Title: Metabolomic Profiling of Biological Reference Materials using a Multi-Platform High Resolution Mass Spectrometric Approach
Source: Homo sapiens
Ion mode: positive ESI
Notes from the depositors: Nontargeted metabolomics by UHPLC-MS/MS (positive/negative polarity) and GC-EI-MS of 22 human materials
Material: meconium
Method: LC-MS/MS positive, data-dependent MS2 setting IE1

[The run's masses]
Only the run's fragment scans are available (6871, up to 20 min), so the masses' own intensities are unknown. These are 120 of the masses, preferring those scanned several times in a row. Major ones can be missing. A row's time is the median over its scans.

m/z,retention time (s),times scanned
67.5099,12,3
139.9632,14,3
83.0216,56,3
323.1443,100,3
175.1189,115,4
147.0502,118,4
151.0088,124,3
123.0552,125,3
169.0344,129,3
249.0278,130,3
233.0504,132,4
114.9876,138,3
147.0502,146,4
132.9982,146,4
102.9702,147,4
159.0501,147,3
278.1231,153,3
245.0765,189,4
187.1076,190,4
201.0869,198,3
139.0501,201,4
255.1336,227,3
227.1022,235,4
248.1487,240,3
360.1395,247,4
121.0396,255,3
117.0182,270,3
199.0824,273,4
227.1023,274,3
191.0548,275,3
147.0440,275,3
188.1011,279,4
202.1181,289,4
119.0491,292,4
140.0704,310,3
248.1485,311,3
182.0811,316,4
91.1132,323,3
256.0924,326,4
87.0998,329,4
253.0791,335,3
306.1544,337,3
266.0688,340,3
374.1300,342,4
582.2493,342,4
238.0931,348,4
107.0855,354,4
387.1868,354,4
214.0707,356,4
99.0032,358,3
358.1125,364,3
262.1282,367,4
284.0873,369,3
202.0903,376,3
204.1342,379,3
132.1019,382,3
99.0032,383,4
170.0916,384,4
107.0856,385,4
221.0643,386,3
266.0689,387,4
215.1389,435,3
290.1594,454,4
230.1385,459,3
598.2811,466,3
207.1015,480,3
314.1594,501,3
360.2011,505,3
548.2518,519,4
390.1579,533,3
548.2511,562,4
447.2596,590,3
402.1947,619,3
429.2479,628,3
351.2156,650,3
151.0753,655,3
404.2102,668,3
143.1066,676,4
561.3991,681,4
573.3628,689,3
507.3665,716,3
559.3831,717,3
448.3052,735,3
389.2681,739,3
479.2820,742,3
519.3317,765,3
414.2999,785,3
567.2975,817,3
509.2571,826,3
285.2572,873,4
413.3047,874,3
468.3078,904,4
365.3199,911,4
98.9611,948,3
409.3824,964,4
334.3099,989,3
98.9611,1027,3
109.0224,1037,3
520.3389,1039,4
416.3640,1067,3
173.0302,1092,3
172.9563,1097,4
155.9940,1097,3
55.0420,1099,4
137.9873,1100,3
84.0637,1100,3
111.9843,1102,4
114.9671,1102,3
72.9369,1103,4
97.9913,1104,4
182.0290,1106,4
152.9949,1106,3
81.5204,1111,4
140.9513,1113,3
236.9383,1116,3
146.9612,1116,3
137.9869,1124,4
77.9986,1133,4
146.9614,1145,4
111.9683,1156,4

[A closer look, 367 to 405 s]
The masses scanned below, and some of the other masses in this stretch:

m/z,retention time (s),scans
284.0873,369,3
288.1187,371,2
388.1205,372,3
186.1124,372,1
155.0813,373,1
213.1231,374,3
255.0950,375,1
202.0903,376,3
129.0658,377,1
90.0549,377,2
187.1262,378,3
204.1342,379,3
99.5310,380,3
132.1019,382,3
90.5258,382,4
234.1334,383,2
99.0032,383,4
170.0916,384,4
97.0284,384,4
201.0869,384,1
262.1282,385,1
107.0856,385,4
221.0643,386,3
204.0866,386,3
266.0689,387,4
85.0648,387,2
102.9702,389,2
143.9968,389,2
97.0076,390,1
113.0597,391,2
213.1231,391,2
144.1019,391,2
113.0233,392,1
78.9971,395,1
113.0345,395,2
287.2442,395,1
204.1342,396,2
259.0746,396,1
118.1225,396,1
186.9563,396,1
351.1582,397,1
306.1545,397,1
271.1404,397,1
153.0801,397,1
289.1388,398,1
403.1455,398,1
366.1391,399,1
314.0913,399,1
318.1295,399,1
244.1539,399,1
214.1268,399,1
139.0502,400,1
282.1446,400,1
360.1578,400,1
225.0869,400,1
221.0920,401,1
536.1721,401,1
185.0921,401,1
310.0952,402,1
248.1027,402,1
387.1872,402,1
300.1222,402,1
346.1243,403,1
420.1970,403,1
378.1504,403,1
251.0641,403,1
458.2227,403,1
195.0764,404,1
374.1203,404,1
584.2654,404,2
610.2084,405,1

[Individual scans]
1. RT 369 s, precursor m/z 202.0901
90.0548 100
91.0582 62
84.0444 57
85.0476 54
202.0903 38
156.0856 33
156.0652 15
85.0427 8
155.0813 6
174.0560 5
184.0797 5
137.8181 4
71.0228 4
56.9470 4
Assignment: The ion is C8H13N2O4+. Likely class: Carboxylic acids and derivatives. What was isolated is the M+1 isotope of that ion.

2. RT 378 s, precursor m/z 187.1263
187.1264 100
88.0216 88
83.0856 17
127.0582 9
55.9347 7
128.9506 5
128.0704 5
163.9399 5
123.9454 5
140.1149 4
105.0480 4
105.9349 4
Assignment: [M+H]+ of C9H18N2S; best candidate, uncertain: 3-cyclohexyl-1,1-dimethylthiourea, CN(C)C(=S)NC1CCCCC1.
Peak formulas, by exact mass:
  m/z 83.0856 C6H11+
  m/z 88.0216 C3H6NS+ (loss of C6H13N)
  m/z 105.0480 C3H9N2S+ (loss of C6H10)
  m/z 127.0582 C7H11S+ (loss of C2H8N2)
  m/z 187.1264 C9H19N2S+ (precursor)
Chance of each structure for C9H18N2S [M+H]+:
  57% 3-cyclohexyl-1,1-dimethylthiourea, CN(C)C(=S)NC1CCCCC1
  43% none of these

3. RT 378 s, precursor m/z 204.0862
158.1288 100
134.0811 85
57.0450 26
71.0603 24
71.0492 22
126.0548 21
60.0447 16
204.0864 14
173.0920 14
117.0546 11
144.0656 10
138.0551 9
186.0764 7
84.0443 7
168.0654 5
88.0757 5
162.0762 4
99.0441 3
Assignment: The ion is C8H14NO5+. This scan alone may not settle the call.
Peak formulas, by exact mass:
  m/z 60.0447 C2H6NO+
  m/z 71.0492 C4H7O+
  m/z 84.0443 C4H6NO+
  m/z 88.0757 C4H10NO+
  m/z 117.0546 C5H9O3+ (loss of C3H5NO2)
  m/z 126.0548 C6H8NO2+ (loss of C2H6O3)
  m/z 134.0811 C5H12NO3+ (loss of C3H2O2)
  m/z 138.0551 C7H8NO2+
  m/z 144.0656 C6H10NO3+ (loss of C2H4O2)
  m/z 168.0654 C8H10NO3+ (loss of 2 H2O)
  m/z 186.0764 C8H12NO4+ (loss of H2O)
  m/z 204.0864 C8H14NO5+ (precursor)

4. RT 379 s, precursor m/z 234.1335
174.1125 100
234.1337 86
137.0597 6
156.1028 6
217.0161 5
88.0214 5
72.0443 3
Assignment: Likely formula C10H19NO5 ([M+H]+, ion C10H20NO5+).
Peak formulas, by exact mass:
  m/z 137.0597 C8H9O2+
  m/z 156.1028 C8H14NO2+ (loss of C2H6O3)
  m/z 174.1125 C8H16NO3+ (loss of C2H4O2)
  m/z 234.1337 C10H20NO5+ (precursor)

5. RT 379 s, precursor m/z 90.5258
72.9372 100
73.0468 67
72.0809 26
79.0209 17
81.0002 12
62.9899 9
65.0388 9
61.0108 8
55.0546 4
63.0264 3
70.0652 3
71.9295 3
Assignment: Not annotated.

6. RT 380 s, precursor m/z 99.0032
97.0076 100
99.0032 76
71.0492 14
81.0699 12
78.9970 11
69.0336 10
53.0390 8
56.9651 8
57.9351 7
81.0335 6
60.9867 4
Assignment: Precursor loses HF to 78.9970.

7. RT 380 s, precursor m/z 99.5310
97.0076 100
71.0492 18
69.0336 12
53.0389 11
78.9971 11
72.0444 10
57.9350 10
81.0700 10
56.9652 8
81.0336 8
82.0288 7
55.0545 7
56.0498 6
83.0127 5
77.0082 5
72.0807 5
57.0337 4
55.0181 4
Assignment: Unassigned.

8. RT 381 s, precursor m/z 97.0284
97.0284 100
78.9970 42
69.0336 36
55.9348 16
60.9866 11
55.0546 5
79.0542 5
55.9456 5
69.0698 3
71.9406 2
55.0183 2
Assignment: The ion is C5H5O2+. This scan alone may not settle the call.

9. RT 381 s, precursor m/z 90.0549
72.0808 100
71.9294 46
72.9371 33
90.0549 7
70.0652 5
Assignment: Tentative composition C3H8NO2+. Some main peaks are unassigned, so the spectrum may be mixed.

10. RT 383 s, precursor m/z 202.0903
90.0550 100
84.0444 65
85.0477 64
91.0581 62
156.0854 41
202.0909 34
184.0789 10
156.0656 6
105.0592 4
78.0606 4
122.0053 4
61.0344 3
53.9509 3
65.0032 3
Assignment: The ion is C8H13N2O4+. What was isolated is the M+1 isotope of that ion.

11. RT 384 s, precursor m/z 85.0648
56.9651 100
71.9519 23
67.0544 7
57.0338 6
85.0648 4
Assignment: Likely formula C5H8O ([M+H]+, ion C5H9O+). Some main peaks are unassigned, so the spectrum may be mixed.

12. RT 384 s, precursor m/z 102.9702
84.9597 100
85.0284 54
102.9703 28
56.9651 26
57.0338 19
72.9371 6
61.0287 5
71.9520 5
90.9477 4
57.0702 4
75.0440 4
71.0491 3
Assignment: Likely inorganic or metal-containing ion.

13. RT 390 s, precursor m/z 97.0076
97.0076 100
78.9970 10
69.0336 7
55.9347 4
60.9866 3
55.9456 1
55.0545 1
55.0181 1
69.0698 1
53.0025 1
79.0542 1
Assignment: Precursor loses H2O to 78.9970, 2 H2O to 60.9866.

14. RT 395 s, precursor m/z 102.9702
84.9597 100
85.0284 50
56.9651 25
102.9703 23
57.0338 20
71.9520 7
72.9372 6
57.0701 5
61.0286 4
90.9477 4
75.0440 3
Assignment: Likely inorganic or metal-containing ion.

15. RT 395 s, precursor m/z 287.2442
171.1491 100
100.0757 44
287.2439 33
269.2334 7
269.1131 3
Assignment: Likely N1,N12-Diacetylspermine, CC(=O)NCCCNCCCCNCCCNC(C)=O (C14H30N4O2, [M+H]+). Likely class: Carboximidic acids and derivatives.
Peak formulas, by exact mass:
  m/z 100.0757 C5H10NO+ from *CCCNC(C)=O
  m/z 171.1491 C9H19N2O+ from *CCCCNCCCNC(C)=O
  m/z 269.2334 C14H29N4O+ (loss of H2O)
  m/z 287.2439 C14H31N4O2+ (precursor)
Chance of each structure for C14H30N4O2 [M+H]+:
  72% N1,N12-Diacetylspermine, CC(=O)NCCCNCCCCNCCCNC(C)=O
  28% none of these

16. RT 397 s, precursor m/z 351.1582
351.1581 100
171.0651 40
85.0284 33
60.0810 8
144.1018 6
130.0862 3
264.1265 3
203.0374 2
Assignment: Tentative composition C14H27N2O6S+.
Peak formulas, by exact mass:
  m/z 60.0810 C3H10N+
  m/z 85.0284 C4H5O2+
  m/z 130.0862 C6H12NO2+
  m/z 144.1018 C7H14NO2+
  m/z 171.0651 C8H11O4+
  m/z 203.0374 C8H11O4S+
  m/z 264.1265 C11H22NO4S+ (loss of C3H5NO2)
  m/z 351.1581 C14H27N2O6S+ (precursor)
Chance of each structure for C14H26N2O6S [M+H]+:
  12% CC(CC(=O)OC(CC(=O)[O-])C[N+](C)(C)C)SCC(N)C(=O)O (in silico)
  88% none of these

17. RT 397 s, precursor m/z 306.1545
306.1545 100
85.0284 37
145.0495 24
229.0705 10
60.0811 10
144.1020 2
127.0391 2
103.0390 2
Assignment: Likely the lipid CAR 6:1;O3 (C13H23NO7, [M+H]+).
Peak formulas, by exact mass:
  m/z 60.0811 C3H10N+
  m/z 85.0284 C4H5O2+
  m/z 103.0390 C4H7O3+
  m/z 127.0391 C6H7O3+
  m/z 144.1020 C7H14NO2+
  m/z 145.0495 C6H9O4+
  m/z 229.0705 C10H13O6+
  m/z 306.1545 C13H24NO7+ (precursor)

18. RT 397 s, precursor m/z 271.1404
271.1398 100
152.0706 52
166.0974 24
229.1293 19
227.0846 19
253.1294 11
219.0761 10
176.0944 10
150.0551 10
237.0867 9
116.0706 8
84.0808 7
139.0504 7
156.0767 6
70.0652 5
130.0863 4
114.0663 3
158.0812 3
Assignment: [M+H]+ of C11H18N4O4; best candidate, uncertain: CC(=O)NC(CCCNc1nc(O)c(C)[nH]1)C(=O)O.
Peak formulas, by exact mass:
  m/z 70.0652 C4H8N+
  m/z 84.0808 C5H10N+
  m/z 114.0663 C4H8N3O+
  m/z 116.0706 C5H10NO2+
  m/z 130.0863 C6H12NO2+
  m/z 139.0504 C6H7N2O2+
  m/z 150.0551 C8H8NO2+
  m/z 152.0706 C8H10NO2+
  m/z 156.0767 C6H10N3O2+
  m/z 158.0812 C7H12NO3+
  m/z 166.0974 C8H12N3O+
  m/z 176.0944 C10H12N2O+•
  m/z 229.1293 C9H17N4O3+ (loss of C2H2O)
  m/z 253.1294 C11H17N4O3+ (loss of H2O)
  m/z 271.1398 C11H19N4O4+ (precursor)
Chance of each structure for C11H18N4O4 [M+H]+:
  52% CC(=O)NC(CCCNc1nc(O)c(C)[nH]1)C(=O)O
  48% none of these

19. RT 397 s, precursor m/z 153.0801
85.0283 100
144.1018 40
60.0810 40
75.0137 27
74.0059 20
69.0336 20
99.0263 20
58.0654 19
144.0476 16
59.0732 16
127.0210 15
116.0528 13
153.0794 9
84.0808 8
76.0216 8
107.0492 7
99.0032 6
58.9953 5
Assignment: By mass alone: 107.0492 C7H7O+, 85.0283 C4H5O2+, 84.0808 C5H10N+, 60.0810 C3H10N+, 58.0654 C3H8N+. Possible markers: 85.0283 (the acylcarnitine marker).

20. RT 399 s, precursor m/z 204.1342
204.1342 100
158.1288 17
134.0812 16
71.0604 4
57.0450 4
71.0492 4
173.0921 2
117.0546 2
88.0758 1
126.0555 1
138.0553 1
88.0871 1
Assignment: Likely formula C8H17N3O3 ([M+H]+, ion C8H18N3O3+).
Peak formulas, by exact mass:
  m/z 57.0450 C2H5N2+
  m/z 71.0492 C4H7O+
  m/z 71.0604 C3H7N2+
  m/z 88.0758 C4H10NO+
  m/z 117.0546 C5H9O3+ (loss of C3H9N3)
  m/z 126.0555 C6H8NO2+
  m/z 134.0812 C5H12NO3+ (loss of C3H6N2)
  m/z 158.1288 C7H16N3O+ (loss of CH2O2)
  m/z 173.0921 C7H13N2O3+ (loss of CH5N)
  m/z 204.1342 C8H18N3O3+ (precursor)
Chance of each structure for C8H17N3O3 [M+H]+:
  22% CN=C(NC)NCCCC(O)C(=O)O (in silico)
  78% none of these

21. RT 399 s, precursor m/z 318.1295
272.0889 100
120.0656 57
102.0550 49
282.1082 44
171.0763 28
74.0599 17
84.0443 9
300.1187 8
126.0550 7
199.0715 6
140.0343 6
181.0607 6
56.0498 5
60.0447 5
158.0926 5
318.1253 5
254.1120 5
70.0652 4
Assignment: The ion is C12H20N3O7+.
Peak formulas, by exact mass:
  m/z 56.0498 C3H6N+
  m/z 60.0447 C2H6NO+
  m/z 70.0652 C4H8N+
  m/z 74.0599 C3H8NO+
  m/z 84.0443 C4H6NO+
  m/z 102.0550 C4H8NO2+
  m/z 120.0656 C4H10NO3+
  m/z 126.0550 C6H8NO2+
  m/z 140.0343 C6H6NO3+
  m/z 158.0926 C6H12N3O2+
  m/z 171.0763 C7H11N2O3+
  m/z 181.0607 C8H9N2O3+
  m/z 199.0715 C8H11N2O4+
  m/z 282.1082 C12H16N3O5+ (loss of 2 H2O)
  m/z 300.1187 C12H18N3O6+ (loss of H2O)
Chance of each structure:
  24% Glu-Ser-Thr, CC(O)C(NC(=O)C(CO)NC(=O)C(N)CCC(=O)O)C(=O)O as [M+H-H2O]+
  5% CC(O)C(NC(=O)C(CO)NC(=O)C1CCC(=O)N1)C(=O)O as [M+H]+ (in silico)
  71% none of these

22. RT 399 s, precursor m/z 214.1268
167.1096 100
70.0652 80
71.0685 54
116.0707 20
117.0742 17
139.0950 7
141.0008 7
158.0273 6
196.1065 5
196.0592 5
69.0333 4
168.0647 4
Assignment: The ion is C10H17N2O3+. What was isolated is the M+1 isotope of that ion.

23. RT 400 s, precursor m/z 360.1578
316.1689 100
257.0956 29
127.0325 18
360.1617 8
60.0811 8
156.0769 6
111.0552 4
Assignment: Precursor loses CO2 to 316.1689. By mass alone: 156.0769 C6H10N3O2+, 60.0811 C3H10N+.

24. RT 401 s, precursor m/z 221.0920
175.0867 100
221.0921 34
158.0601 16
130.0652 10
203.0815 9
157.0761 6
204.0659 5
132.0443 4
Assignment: Likely formula C11H12N2O3 ([M+H]+, ion C11H13N2O3+). Likely class: Indoles and derivatives.
Peak formulas, by exact mass:
  m/z 130.0652 C9H8N+ (loss of C2H5NO3)
  m/z 157.0761 C10H9N2+ (loss of CH2O2 + H2O)
  m/z 158.0601 C10H8NO+ (loss of CH5NO2)
  m/z 175.0867 C10H11N2O+ (loss of CH2O2)
  m/z 203.0815 C11H11N2O2+ (loss of H2O)
  m/z 204.0659 C11H10NO3+ (loss of NH3)
  m/z 221.0921 C11H13N2O3+ (precursor)
Chance of each structure for C11H12N2O3 [M+H]+:
  59% Oxindolylalanine, NC(CC1C(=O)Nc2ccccc21)C(=O)O
  4% O=C(O)C1CC2c3ccccc3NOC2N1
  4% 2-(3-amino-2-oxo-3,4-dihydro-1H-quinolin-4-yl)acetic acid, NC1C(=O)Nc2ccccc2C1CC(=O)O
  3% O=C(O)C1CC2(O)c3ccccc3NC2N1
  30% none of these

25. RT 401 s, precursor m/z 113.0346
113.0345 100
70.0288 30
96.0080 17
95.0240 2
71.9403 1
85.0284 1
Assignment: The ion is C4H5N2O2+. Likely class: Diazines.
Peak formulas, by exact mass:
  m/z 70.0288 C3H4NO+ (loss of HNCO)
  m/z 95.0240 C4H3N2O+ (loss of H2O)
  m/z 96.0080 C4H2NO2+ (loss of NH3)
  m/z 113.0345 C4H5N2O2+ (precursor)

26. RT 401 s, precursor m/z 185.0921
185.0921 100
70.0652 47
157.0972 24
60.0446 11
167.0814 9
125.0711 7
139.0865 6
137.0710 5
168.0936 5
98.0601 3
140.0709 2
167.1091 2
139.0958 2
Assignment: The ion is C8H13N2O3+. Likely class: Carboxylic acids and derivatives.
Peak formulas, by exact mass:
  m/z 60.0446 C2H6NO+
  m/z 70.0652 C4H8N+
  m/z 98.0601 C5H8NO+ (loss of C3H5NO2)
  m/z 125.0711 C6H9N2O+ (loss of C2H4O2)
  m/z 137.0710 C7H9N2O+ (loss of CH4O2)
  m/z 139.0865 C7H11N2O+ (loss of CH2O2)
  m/z 140.0709 C7H10NO2+ (loss of CH3NO)
  m/z 157.0972 C7H13N2O2+ (loss of CO)
  m/z 167.0814 C8H11N2O2+ (loss of H2O)
  m/z 185.0921 C8H13N2O3+ (precursor)
Chance of each structure for C8H12N2O3 [M+H]+:
  47% O=C1NC(CO)C(=O)N2CCCC12
  53% none of these

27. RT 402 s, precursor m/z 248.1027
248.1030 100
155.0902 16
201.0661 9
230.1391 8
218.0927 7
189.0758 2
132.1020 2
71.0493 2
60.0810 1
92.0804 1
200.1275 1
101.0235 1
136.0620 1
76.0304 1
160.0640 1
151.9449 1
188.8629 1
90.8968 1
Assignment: Tentative composition C12H14N3O3+. Another ion of the same compound would help confirm this.

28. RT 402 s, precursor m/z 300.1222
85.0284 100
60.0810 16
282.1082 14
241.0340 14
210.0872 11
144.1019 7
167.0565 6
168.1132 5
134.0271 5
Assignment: Ranked ion formulas (unconfirmed): C17H18NO4+, score 0.87. Top candidate: [M+H]+ of C17H17NO4. Under C17H18NO4+: fragments: 85.0284 C4H5O2+, 60.0810 C3H10N+.

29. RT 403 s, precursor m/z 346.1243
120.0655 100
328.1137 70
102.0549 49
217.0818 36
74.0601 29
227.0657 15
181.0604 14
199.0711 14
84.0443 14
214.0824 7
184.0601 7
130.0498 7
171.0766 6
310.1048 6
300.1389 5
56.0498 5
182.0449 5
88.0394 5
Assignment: The ion is C13H20N3O8+.
Peak formulas, by exact mass:
  m/z 56.0498 C3H6N+
  m/z 74.0601 C3H8NO+
  m/z 84.0443 C4H6NO+
  m/z 88.0394 C3H6NO2+
  m/z 102.0549 C4H8NO2+
  m/z 120.0655 C4H10NO3+
  m/z 130.0498 C5H8NO3+
  m/z 171.0766 C7H11N2O3+
  m/z 181.0604 C8H9N2O3+
  m/z 182.0449 C8H8NO4+
  m/z 184.0601 C8H10NO4+
  m/z 199.0711 C8H11N2O4+
  m/z 214.0824 C8H12N3O4+
  m/z 217.0818 C8H13N2O5+
  m/z 227.0657 C9H11N2O5+
  m/z 328.1137 C13H18N3O7+ (loss of H2O)

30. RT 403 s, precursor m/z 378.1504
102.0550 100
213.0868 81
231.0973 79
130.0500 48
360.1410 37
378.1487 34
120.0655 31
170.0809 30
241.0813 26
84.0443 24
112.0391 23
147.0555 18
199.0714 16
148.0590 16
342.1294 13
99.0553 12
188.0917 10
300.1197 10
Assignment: Tentatively Glu-Glu-Thr, CC(O)C(NC(=O)C(CCC(=O)O)NC(=O)C(N)CCC(=O)O)C(=O)O or a related isomer (C14H23N3O9, [M+H]+).
Peak formulas, by exact mass:
  m/z 84.0443 C4H6NO+
  m/z 99.0553 C4H7N2O+
  m/z 102.0550 C4H8NO2+
  m/z 112.0391 C5H6NO2+
  m/z 120.0655 C4H10NO3+
  m/z 130.0500 C5H8NO3+
  m/z 147.0555 C8H7N2O+
  m/z 170.0809 C8H12NO3+
  m/z 188.0917 C8H14NO4+
  m/z 199.0714 C8H11N2O4+
  m/z 213.0868 C9H13N2O4+
  m/z 231.0973 C9H15N2O5+
  m/z 241.0813 C10H13N2O5+
  m/z 300.1197 C12H18N3O6+ (loss of C2H6O3)
  m/z 342.1294 C14H20N3O7+ (loss of 2 H2O)
  m/z 360.1410 C14H22N3O8+ (loss of H2O)
  m/z 378.1487 C14H24N3O9+ (precursor)

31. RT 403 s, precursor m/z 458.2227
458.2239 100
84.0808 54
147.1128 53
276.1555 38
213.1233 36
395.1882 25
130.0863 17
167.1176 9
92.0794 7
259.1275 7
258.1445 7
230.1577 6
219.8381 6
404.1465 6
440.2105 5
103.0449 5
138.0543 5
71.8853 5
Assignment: By mass alone: 167.1176 C9H15N2O+, 147.1128 C6H15N2O2+, 130.0863 C6H12NO2+, 84.0808 C5H10N+. Possible markers: 84.0808 (lysine or pipecolate immonium).

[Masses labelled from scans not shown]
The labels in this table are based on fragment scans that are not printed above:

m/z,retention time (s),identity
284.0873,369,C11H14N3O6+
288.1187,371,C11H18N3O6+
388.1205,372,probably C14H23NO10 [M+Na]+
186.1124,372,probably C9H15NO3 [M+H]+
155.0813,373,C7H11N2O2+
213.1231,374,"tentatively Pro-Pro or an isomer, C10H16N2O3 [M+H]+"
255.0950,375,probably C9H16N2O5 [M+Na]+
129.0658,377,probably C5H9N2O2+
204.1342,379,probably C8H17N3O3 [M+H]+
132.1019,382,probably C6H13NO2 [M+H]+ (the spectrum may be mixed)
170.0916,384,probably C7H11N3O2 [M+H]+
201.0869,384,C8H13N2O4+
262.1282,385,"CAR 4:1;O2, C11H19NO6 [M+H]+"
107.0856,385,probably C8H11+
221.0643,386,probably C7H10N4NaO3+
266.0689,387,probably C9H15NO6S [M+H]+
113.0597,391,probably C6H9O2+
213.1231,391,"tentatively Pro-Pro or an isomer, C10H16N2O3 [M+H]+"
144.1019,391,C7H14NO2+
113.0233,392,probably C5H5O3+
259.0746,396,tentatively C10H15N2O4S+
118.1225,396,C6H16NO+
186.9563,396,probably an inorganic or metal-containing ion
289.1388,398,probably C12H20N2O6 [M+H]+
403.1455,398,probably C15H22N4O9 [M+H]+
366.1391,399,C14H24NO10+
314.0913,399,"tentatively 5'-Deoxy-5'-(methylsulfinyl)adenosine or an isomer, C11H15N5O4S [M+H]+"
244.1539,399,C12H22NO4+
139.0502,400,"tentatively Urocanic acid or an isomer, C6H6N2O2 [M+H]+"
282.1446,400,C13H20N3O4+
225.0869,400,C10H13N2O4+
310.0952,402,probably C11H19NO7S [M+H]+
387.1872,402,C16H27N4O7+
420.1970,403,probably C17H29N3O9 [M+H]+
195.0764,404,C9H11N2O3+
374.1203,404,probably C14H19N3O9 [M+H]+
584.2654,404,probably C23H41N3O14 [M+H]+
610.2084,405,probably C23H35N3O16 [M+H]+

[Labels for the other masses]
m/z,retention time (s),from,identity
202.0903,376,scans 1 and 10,perhaps an isotope peak of C8H13N2O4+
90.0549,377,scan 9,tentatively C3H8NO2+ (the spectrum may be mixed)
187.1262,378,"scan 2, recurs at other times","tentatively 3-cyclohexyl-1,1-dimethylthiourea, C9H18N2S [M+H]+ (perhaps background, or a peak's tail)"
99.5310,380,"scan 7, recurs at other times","unlabelled (perhaps background, or a peak's tail)"
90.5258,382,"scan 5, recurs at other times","unlabelled (perhaps background, or a peak's tail)"
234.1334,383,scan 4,probably C10H19NO5 [M+H]+
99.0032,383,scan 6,unlabelled
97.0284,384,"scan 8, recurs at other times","probably C5H5O2+ (perhaps background, or a peak's tail)"
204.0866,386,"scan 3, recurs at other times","probably C8H14NO5+ (perhaps background, or a peak's tail)"
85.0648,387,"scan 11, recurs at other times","probably C5H8O [M+H]+ (the spectrum may be mixed) (perhaps background, or a peak's tail)"
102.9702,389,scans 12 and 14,probably an inorganic or metal-containing ion
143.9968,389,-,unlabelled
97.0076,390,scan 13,unlabelled
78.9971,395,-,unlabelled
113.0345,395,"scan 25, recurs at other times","C4H5N2O2+ (perhaps background, or a peak's tail)"
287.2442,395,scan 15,"likely N1,N12-Diacetylspermine, C14H30N4O2 [M+H]+"
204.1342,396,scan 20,probably C8H17N3O3 [M+H]+
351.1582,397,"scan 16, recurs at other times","tentatively C14H27N2O6S+ (perhaps background, or a peak's tail)"
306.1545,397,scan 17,"likely CAR 6:1;O3, C13H23NO7 [M+H]+"
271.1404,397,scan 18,"tentatively CC(=O)NC(CCCNc1nc(O)c(C)[nH]1)C(=O)O, C11H18N4O4 [M+H]+"
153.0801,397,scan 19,unlabelled
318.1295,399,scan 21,C12H20N3O7+
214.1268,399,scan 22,perhaps an isotope peak of C10H17N2O3+
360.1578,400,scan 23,unlabelled
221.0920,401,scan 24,probably C11H12N2O3 [M+H]+
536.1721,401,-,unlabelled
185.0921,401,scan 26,C8H13N2O3+
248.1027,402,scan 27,tentatively C12H14N3O3+
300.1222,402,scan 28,unlabelled
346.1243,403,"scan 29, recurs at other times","C13H20N3O8+ (perhaps background, or a peak's tail)"
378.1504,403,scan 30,"tentatively Glu-Glu-Thr or an isomer, C14H23N3O9 [M+H]+"
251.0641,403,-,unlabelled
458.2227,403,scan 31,unlabelled